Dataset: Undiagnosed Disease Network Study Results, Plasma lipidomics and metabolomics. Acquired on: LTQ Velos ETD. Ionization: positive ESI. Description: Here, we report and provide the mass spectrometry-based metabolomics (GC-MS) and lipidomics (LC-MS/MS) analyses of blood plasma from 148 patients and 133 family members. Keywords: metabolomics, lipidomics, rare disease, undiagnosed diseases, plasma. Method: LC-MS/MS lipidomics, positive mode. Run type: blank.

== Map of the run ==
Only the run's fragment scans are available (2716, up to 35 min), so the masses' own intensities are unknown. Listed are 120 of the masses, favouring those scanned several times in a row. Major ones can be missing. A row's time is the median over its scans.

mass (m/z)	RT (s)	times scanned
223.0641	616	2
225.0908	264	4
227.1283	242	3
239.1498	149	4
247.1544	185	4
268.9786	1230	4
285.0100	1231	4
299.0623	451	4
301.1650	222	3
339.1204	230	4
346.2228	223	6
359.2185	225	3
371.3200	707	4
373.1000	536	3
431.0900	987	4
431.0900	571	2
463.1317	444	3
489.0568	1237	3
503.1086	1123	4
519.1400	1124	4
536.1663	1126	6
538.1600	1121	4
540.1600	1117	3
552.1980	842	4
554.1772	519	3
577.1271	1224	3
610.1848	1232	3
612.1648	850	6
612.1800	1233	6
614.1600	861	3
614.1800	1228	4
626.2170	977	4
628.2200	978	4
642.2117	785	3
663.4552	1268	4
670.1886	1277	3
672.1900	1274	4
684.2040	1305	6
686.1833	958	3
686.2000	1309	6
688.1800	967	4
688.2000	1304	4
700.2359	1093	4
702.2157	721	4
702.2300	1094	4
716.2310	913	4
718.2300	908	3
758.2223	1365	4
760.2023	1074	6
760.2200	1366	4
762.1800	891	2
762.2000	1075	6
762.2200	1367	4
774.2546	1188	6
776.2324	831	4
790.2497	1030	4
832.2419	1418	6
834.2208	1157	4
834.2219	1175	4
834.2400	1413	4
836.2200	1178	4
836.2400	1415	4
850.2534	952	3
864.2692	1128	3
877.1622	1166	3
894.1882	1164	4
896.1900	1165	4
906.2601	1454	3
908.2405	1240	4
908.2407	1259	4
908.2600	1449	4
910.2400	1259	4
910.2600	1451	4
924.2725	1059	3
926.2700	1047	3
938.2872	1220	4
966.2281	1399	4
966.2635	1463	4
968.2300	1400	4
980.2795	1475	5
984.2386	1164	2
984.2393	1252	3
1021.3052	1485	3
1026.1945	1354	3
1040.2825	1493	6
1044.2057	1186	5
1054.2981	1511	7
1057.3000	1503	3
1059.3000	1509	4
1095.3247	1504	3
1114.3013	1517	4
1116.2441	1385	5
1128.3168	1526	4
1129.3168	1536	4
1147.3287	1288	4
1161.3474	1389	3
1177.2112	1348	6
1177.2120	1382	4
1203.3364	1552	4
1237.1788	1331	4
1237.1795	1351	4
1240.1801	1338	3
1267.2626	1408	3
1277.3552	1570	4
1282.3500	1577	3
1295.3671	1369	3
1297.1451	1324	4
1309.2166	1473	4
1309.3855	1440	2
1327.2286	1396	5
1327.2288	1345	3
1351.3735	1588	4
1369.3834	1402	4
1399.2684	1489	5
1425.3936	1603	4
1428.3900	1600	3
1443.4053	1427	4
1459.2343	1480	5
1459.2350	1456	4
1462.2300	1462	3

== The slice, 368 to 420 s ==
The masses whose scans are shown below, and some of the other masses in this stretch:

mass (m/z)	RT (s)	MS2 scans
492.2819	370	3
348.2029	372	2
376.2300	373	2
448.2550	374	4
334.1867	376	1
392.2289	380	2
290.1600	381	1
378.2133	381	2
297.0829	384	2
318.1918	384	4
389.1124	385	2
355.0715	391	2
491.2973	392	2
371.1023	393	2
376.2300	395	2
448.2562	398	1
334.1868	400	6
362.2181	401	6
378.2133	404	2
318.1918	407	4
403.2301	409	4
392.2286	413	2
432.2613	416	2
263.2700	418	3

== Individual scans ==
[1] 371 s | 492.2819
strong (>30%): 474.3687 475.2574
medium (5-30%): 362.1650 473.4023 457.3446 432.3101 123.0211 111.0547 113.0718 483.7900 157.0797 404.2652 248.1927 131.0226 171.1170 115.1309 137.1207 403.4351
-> Composition C23H42NO10+; not identified further. A better scan would help confirm this. Much of the strong signal is not assigned to this ion.

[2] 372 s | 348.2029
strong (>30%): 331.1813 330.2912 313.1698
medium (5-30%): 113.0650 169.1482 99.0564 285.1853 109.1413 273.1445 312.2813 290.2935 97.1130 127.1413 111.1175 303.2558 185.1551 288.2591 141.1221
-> Ion formula probably C16H30NO7+. A better scan would help confirm this.

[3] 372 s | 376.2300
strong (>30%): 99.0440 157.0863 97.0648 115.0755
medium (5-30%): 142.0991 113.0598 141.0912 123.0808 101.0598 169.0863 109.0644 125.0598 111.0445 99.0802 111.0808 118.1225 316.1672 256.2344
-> Ranked ion formulas (unconfirmed): C16H35NNaO7+ 0.78. The first would be C16H35NO7 as [M+Na]+. If C16H35NNaO7+: peaks explained: 169.0863 C9H13O3+, 157.0863 C8H13O3+, 141.0912 C8H13O2+, 125.0598 C7H9O2+, 123.0808 C8H11O+, 118.1225 C6H16NO+, 115.0755 C6H11O2+, 113.0598 C6H9O2+, 111.0808 C7H11O+, 111.0445 C6H7O2+, 109.0644 C7H9O+, 101.0598 C5H9O2+, 99.0802 C6H11O+, 99.0440 C5H7O2+, 97.0648 C6H9O+.

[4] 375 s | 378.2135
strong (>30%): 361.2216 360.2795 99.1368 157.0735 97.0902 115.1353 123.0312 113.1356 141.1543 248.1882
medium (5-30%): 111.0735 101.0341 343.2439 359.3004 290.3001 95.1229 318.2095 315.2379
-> By mass alone: 101.0341 C3H5N2O2+.

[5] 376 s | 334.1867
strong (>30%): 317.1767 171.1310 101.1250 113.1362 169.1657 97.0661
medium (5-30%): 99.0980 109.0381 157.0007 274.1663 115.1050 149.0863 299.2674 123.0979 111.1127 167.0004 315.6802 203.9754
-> Composition C15H28NO7+; not identified further. A better scan would help confirm this. Much of the strong signal is not assigned to this ion.

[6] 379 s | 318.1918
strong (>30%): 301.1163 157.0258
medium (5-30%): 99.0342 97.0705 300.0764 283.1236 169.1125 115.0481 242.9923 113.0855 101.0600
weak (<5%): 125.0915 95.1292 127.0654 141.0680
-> Composition C15H28NO6+; not identified further. A better scan would help confirm this. Much of the strong signal is not assigned to this ion.

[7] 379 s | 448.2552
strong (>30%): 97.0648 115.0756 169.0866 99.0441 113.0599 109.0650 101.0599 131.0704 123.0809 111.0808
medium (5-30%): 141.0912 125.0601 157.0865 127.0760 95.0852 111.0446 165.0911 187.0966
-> Ion formula probably C21H38NO9+.
Fragment ions: m/z 187.0966 C9H15O4+; m/z 169.0866 C9H13O3+; m/z 165.0911 C10H13O2+; m/z 157.0865 C8H13O3+; m/z 141.0912 C8H13O2+; m/z 131.0704 C6H11O3+; m/z 127.0760 C7H11O2+; m/z 125.0601 C7H9O2+; m/z 123.0809 C8H11O+; m/z 115.0756 C6H11O2+; m/z 113.0599 C6H9O2+; m/z 111.0808 C7H11O+; m/z 111.0446 C6H7O2+; m/z 109.0650 C7H9O+; m/z 101.0599 C5H9O2+; m/z 99.0441 C5H7O2+; m/z 97.0648 C6H9O+; m/z 95.0852 C7H11+

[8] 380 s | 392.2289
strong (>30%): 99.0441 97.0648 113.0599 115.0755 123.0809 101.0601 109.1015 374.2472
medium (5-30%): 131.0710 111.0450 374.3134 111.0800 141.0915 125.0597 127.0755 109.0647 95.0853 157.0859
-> Ion formula probably C18H34NO8+.
Fragment ions: m/z 157.0859 C8H13O3+; m/z 141.0915 C8H13O2+; m/z 131.0710 C6H11O3+; m/z 127.0755 C7H11O2+; m/z 125.0597 C7H9O2+; m/z 123.0809 C8H11O+; m/z 115.0755 C6H11O2+; m/z 113.0599 C6H9O2+; m/z 111.0800 C7H11O+; m/z 111.0450 C6H7O2+; m/z 109.1015 C8H13+; m/z 109.0647 C7H9O+; m/z 101.0601 C5H9O2+; m/z 99.0441 C5H7O2+; m/z 97.0648 C6H9O+; m/z 95.0853 C7H11+

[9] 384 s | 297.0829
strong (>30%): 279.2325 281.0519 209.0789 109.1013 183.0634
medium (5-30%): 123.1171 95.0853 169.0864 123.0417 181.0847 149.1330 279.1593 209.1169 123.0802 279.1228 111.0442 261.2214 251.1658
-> Ion formula probably C12H13F3N2NaO2+.
Fragment ions: m/z 281.0519 C11H9F3N2NaO2+ (loss of CH4); m/z 209.0789 C9H12F3O2+ (loss of C3HN2Na); m/z 183.0634 C7H10F3O2+ (loss of C5H3N2Na); m/z 181.0847 C8H12F3O+ (loss of C4HN2NaO); m/z 169.0864 C10H12NNa+•; m/z 123.0802 C8H11O+ (loss of C4H2F3N2NaO); m/z 111.0442 C6H7O2+ (loss of C6H6F3N2Na); m/z 109.1013 C8H13+ (loss of C4F3N2NaO2); m/z 95.0853 C7H11+

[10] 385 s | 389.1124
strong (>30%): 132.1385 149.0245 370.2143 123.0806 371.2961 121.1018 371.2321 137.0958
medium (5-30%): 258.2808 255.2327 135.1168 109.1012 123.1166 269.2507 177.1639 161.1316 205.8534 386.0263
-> By mass alone: 135.1168 C10H15+, 132.1385 C7H18NO+, 123.1166 C9H15+, 123.0806 C8H11O+, 121.1018 C9H13+, 109.1012 C8H13+.

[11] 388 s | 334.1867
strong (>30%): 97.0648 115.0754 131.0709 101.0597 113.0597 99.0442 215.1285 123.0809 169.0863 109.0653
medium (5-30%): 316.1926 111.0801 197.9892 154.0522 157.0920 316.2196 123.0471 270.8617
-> Likely formula C15H24O7 ([M+NH4]+, ion C15H28NO7+).
Fragment ions: m/z 215.1285 C11H19O4+ (loss of C4H9NO3); m/z 169.0863 C9H13O3+ (loss of C6H15NO4); m/z 131.0709 C6H11O3+; m/z 123.0809 C8H11O+; m/z 115.0754 C6H11O2+; m/z 113.0597 C6H9O2+; m/z 111.0801 C7H11O+; m/z 109.0653 C7H9O+; m/z 101.0597 C5H9O2+; m/z 99.0442 C5H7O2+; m/z 97.0648 C6H9O+

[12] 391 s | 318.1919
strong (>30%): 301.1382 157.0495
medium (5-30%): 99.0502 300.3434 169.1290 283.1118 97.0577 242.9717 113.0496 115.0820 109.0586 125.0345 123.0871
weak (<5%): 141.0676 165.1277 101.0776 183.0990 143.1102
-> Composition C15H28NO6+; not identified further. A better scan would help confirm this. Much of the strong signal is not assigned to this ion.

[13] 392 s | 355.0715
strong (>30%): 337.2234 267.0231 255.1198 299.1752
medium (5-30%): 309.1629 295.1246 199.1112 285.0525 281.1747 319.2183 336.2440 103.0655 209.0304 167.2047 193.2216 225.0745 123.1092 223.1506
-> Reads as siloxane background ion. A better scan would help confirm this.

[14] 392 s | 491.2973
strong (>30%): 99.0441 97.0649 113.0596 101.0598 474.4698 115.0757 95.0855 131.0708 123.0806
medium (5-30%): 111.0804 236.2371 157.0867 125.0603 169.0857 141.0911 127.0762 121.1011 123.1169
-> Ion formula probably C23H43N2O9+.
Fragment ions: m/z 236.2371 C16H30N+; m/z 169.0857 C9H13O3+; m/z 157.0867 C8H13O3+; m/z 141.0911 C8H13O2+; m/z 131.0708 C6H11O3+; m/z 127.0762 C7H11O2+; m/z 125.0603 C7H9O2+; m/z 123.1169 C9H15+; m/z 123.0806 C8H11O+; m/z 121.1011 C9H13+; m/z 115.0757 C6H11O2+; m/z 113.0596 C6H9O2+; m/z 111.0804 C7H11O+; m/z 101.0598 C5H9O2+; m/z 99.0441 C5H7O2+; m/z 97.0649 C6H9O+; m/z 95.0855 C7H11+
Ranked candidates for C23H39NO9 [M+NH4]+: C=C1CC(OC)(C(O)C(=O)NC2OCOC3C2OC(CCO)C(C)(C)C3OC)OC(C)C1C, p=0.10; not listed, p=0.90

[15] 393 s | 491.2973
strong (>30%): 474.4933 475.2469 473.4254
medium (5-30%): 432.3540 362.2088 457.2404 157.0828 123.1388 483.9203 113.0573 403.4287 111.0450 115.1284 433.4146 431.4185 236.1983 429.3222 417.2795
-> Unknown.

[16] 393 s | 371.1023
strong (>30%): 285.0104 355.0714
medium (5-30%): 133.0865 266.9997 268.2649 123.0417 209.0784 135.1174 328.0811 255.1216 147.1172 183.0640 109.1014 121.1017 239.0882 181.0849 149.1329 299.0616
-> By mass alone: 149.1329 C11H17+, 147.1172 C11H15+, 135.1174 C10H15+, 133.0865 C6H13O3+, 121.1017 C9H13+, 109.1014 C8H13+. Commonly read as 133.0865 (polyethylene glycol unit), though other structures fit.

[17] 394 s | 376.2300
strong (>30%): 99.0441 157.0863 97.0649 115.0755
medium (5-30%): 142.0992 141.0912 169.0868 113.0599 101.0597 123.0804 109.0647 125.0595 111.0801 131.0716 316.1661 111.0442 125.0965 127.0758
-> Ranked ion formulas (unconfirmed): C16H35NNaO7+ 0.74. The first would be C16H35NO7 as [M+Na]+. If C16H35NNaO7+: assigned product ions: 169.0868 C9H13O3+, 157.0863 C8H13O3+, 141.0912 C8H13O2+, 127.0758 C7H11O2+, 125.0965 C8H13O+, 125.0595 C7H9O2+, 123.0804 C8H11O+, 115.0755 C6H11O2+, 113.0599 C6H9O2+, 111.0801 C7H11O+, 111.0442 C6H7O2+, 109.0647 C7H9O+, 101.0597 C5H9O2+, 99.0441 C5H7O2+, 97.0649 C6H9O+.

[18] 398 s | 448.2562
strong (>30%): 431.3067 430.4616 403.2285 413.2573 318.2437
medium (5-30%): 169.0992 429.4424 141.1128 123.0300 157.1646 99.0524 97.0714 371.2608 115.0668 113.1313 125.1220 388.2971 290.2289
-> No annotation.

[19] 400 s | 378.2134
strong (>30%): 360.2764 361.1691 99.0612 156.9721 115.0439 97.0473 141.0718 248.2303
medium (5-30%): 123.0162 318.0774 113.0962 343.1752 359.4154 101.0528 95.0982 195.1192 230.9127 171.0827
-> Mass differences fit H2O + NH3 to 343.1752. By mass alone: 113.0962 C7H13O+.

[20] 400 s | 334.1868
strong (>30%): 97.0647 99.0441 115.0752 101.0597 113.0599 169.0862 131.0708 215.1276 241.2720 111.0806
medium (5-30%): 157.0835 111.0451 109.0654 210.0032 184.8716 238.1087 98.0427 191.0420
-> Likely formula C15H24O7 ([M+NH4]+, ion C15H28NO7+). A better scan would help confirm this.
Fragment ions: m/z 238.1087 C12H16NO4+; m/z 215.1276 C11H19O4+ (loss of C4H9NO3); m/z 169.0862 C9H13O3+ (loss of C6H15NO4); m/z 131.0708 C6H11O3+; m/z 115.0752 C6H11O2+; m/z 113.0599 C6H9O2+; m/z 111.0806 C7H11O+; m/z 111.0451 C6H7O2+; m/z 109.0654 C7H9O+; m/z 101.0597 C5H9O2+; m/z 99.0441 C5H7O2+; m/z 97.0647 C6H9O+

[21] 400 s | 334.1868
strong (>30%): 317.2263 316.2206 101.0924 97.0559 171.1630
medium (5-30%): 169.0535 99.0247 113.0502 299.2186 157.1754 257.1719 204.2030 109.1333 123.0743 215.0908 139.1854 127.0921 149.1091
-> Composition C15H28NO7+; not identified further. A better scan would help confirm this. Much of the strong signal is not assigned to this ion.

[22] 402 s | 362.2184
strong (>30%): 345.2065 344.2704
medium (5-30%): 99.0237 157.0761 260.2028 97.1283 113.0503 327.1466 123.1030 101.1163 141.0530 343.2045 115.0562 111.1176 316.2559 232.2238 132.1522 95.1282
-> Composition C17H32NO7+; not identified further. A better scan would help confirm this. Much of the strong signal is not assigned to this ion.

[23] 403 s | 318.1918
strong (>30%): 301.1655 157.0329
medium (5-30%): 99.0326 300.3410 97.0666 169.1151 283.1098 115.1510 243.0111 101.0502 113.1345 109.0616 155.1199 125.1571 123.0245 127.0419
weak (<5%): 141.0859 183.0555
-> Likely formula C15H24O6 ([M+NH4]+, ion C15H28NO6+). A better scan would help confirm this.
Fragment ions: m/z 301.1655 C15H25O6+ (loss of NH3)

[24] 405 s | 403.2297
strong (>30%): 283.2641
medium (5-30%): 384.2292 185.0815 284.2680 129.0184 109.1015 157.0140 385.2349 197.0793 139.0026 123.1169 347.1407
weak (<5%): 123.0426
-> By mass alone: 157.0140 C6H5O5+, 129.0184 C5H5O4+, 123.1169 C9H15+, 109.1015 C8H13+.

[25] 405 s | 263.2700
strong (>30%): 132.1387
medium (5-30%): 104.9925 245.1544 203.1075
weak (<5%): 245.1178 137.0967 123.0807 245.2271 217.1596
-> Ion formula probably C14H35N2O2+.
Fragment ions: m/z 132.1387 C7H18NO+ (loss of C7H17NO)

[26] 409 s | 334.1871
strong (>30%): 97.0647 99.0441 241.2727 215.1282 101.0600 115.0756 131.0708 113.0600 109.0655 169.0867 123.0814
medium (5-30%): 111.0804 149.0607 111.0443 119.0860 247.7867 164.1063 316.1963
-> Ion formula probably C15H28NO7+. This spectrum alone may not be enough to confirm it.
Fragment ions: m/z 215.1282 C11H19O4+ (loss of C4H9NO3); m/z 169.0867 C9H13O3+ (loss of C6H15NO4); m/z 164.1063 C10H14NO+; m/z 149.0607 C9H9O2+; m/z 131.0708 C6H11O3+; m/z 123.0814 C8H11O+; m/z 119.0860 C9H11+; m/z 115.0756 C6H11O2+; m/z 113.0600 C6H9O2+; m/z 111.0804 C7H11O+; m/z 111.0443 C6H7O2+; m/z 109.0655 C7H9O+; m/z 101.0600 C5H9O2+; m/z 99.0441 C5H7O2+; m/z 97.0647 C6H9O+

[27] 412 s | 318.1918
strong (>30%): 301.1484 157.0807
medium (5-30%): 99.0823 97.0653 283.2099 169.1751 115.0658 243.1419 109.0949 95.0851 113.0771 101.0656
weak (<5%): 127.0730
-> Composition C15H28NO6+; not identified further. A better scan would help confirm this. Much of the strong signal is not assigned to this ion.

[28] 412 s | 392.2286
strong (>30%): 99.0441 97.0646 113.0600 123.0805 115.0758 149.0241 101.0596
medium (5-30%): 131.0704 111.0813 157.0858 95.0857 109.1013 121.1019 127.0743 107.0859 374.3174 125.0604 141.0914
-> Ion formula probably C18H34NO8+.
Fragment ions: m/z 157.0858 C8H13O3+; m/z 149.0241 C8H5O3+; m/z 141.0914 C8H13O2+; m/z 131.0704 C6H11O3+; m/z 125.0604 C7H9O2+; m/z 123.0805 C8H11O+; m/z 121.1019 C9H13+; m/z 115.0758 C6H11O2+; m/z 113.0600 C6H9O2+; m/z 111.0813 C7H11O+; m/z 109.1013 C8H13+; m/z 107.0859 C8H11+; m/z 101.0596 C5H9O2+; m/z 99.0441 C5H7O2+; m/z 97.0646 C6H9O+; m/z 95.0857 C7H11+

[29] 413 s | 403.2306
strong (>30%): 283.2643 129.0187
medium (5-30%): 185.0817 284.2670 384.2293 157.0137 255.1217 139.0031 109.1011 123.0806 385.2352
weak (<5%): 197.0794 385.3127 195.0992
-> By mass alone: 157.0137 C6H5O5+, 129.0187 C5H5O4+, 123.0806 C8H11O+, 109.1011 C8H13+.

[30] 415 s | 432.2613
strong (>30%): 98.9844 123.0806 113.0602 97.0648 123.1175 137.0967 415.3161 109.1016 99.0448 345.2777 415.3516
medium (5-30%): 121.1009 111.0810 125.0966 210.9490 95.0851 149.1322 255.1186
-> By mass alone: 149.1322 C11H17+, 137.0967 C9H13O+, 125.0966 C8H13O+, 123.1175 C9H15+, 123.0806 C8H11O+, 121.1009 C9H13+, 113.0602 C6H9O2+, 111.0810 C7H11O+, 109.1016 C8H13+, 99.0448 C5H7O2+, 97.0648 C6H9O+, 95.0851 C7H11+.

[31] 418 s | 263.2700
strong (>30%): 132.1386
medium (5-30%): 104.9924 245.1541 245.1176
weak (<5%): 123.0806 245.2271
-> Ion formula probably C14H35N2O2+.
Fragment ions: m/z 132.1386 C7H18NO+ (loss of C7H17NO)

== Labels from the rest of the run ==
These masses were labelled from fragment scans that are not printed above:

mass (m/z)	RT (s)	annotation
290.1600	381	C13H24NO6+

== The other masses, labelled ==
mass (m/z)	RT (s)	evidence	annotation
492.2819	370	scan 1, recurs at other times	probably C23H42NO10+ (the spectrum may be mixed) (perhaps background, or a peak's tail)
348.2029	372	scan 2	tentatively C16H30NO7+
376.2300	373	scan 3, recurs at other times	unassigned (perhaps background, or a peak's tail)
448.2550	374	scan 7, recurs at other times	tentatively C21H38NO9+ (perhaps background, or a peak's tail)
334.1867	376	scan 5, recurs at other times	probably C15H28NO7+ (the spectrum may be mixed) (perhaps background, or a peak's tail)
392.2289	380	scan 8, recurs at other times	tentatively C18H34NO8+ (perhaps background, or a peak's tail)
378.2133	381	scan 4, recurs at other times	unassigned (perhaps background, or a peak's tail)
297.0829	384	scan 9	tentatively C12H13F3N2NaO2+
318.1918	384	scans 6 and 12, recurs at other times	probably C15H28NO6+ (the spectrum may be mixed) (perhaps background, or a peak's tail)
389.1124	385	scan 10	unassigned
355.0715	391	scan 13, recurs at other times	probably a siloxane background ion (perhaps background, or a peak's tail)
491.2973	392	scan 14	tentatively C23H43N2O9+
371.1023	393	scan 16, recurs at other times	unassigned (perhaps background, or a peak's tail)
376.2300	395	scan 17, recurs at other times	unassigned (perhaps background, or a peak's tail)
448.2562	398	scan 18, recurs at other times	unassigned (perhaps background, or a peak's tail)
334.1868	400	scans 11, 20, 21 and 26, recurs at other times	probably C15H24O7 [M+NH4]+ (perhaps background, or a peak's tail)
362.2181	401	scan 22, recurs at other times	probably C17H32NO7+ (the spectrum may be mixed) (perhaps background, or a peak's tail)
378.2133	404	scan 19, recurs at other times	unassigned (perhaps background, or a peak's tail)
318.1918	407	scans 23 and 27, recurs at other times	probably C15H24O6 [M+NH4]+ (perhaps background, or a peak's tail)
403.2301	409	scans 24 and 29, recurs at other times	unassigned (perhaps background, or a peak's tail)
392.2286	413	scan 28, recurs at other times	tentatively C18H34NO8+ (perhaps background, or a peak's tail)
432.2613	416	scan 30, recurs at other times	unassigned (perhaps background, or a peak's tail)
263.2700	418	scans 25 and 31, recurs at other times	tentatively C14H35N2O2+ (perhaps background, or a peak's tail)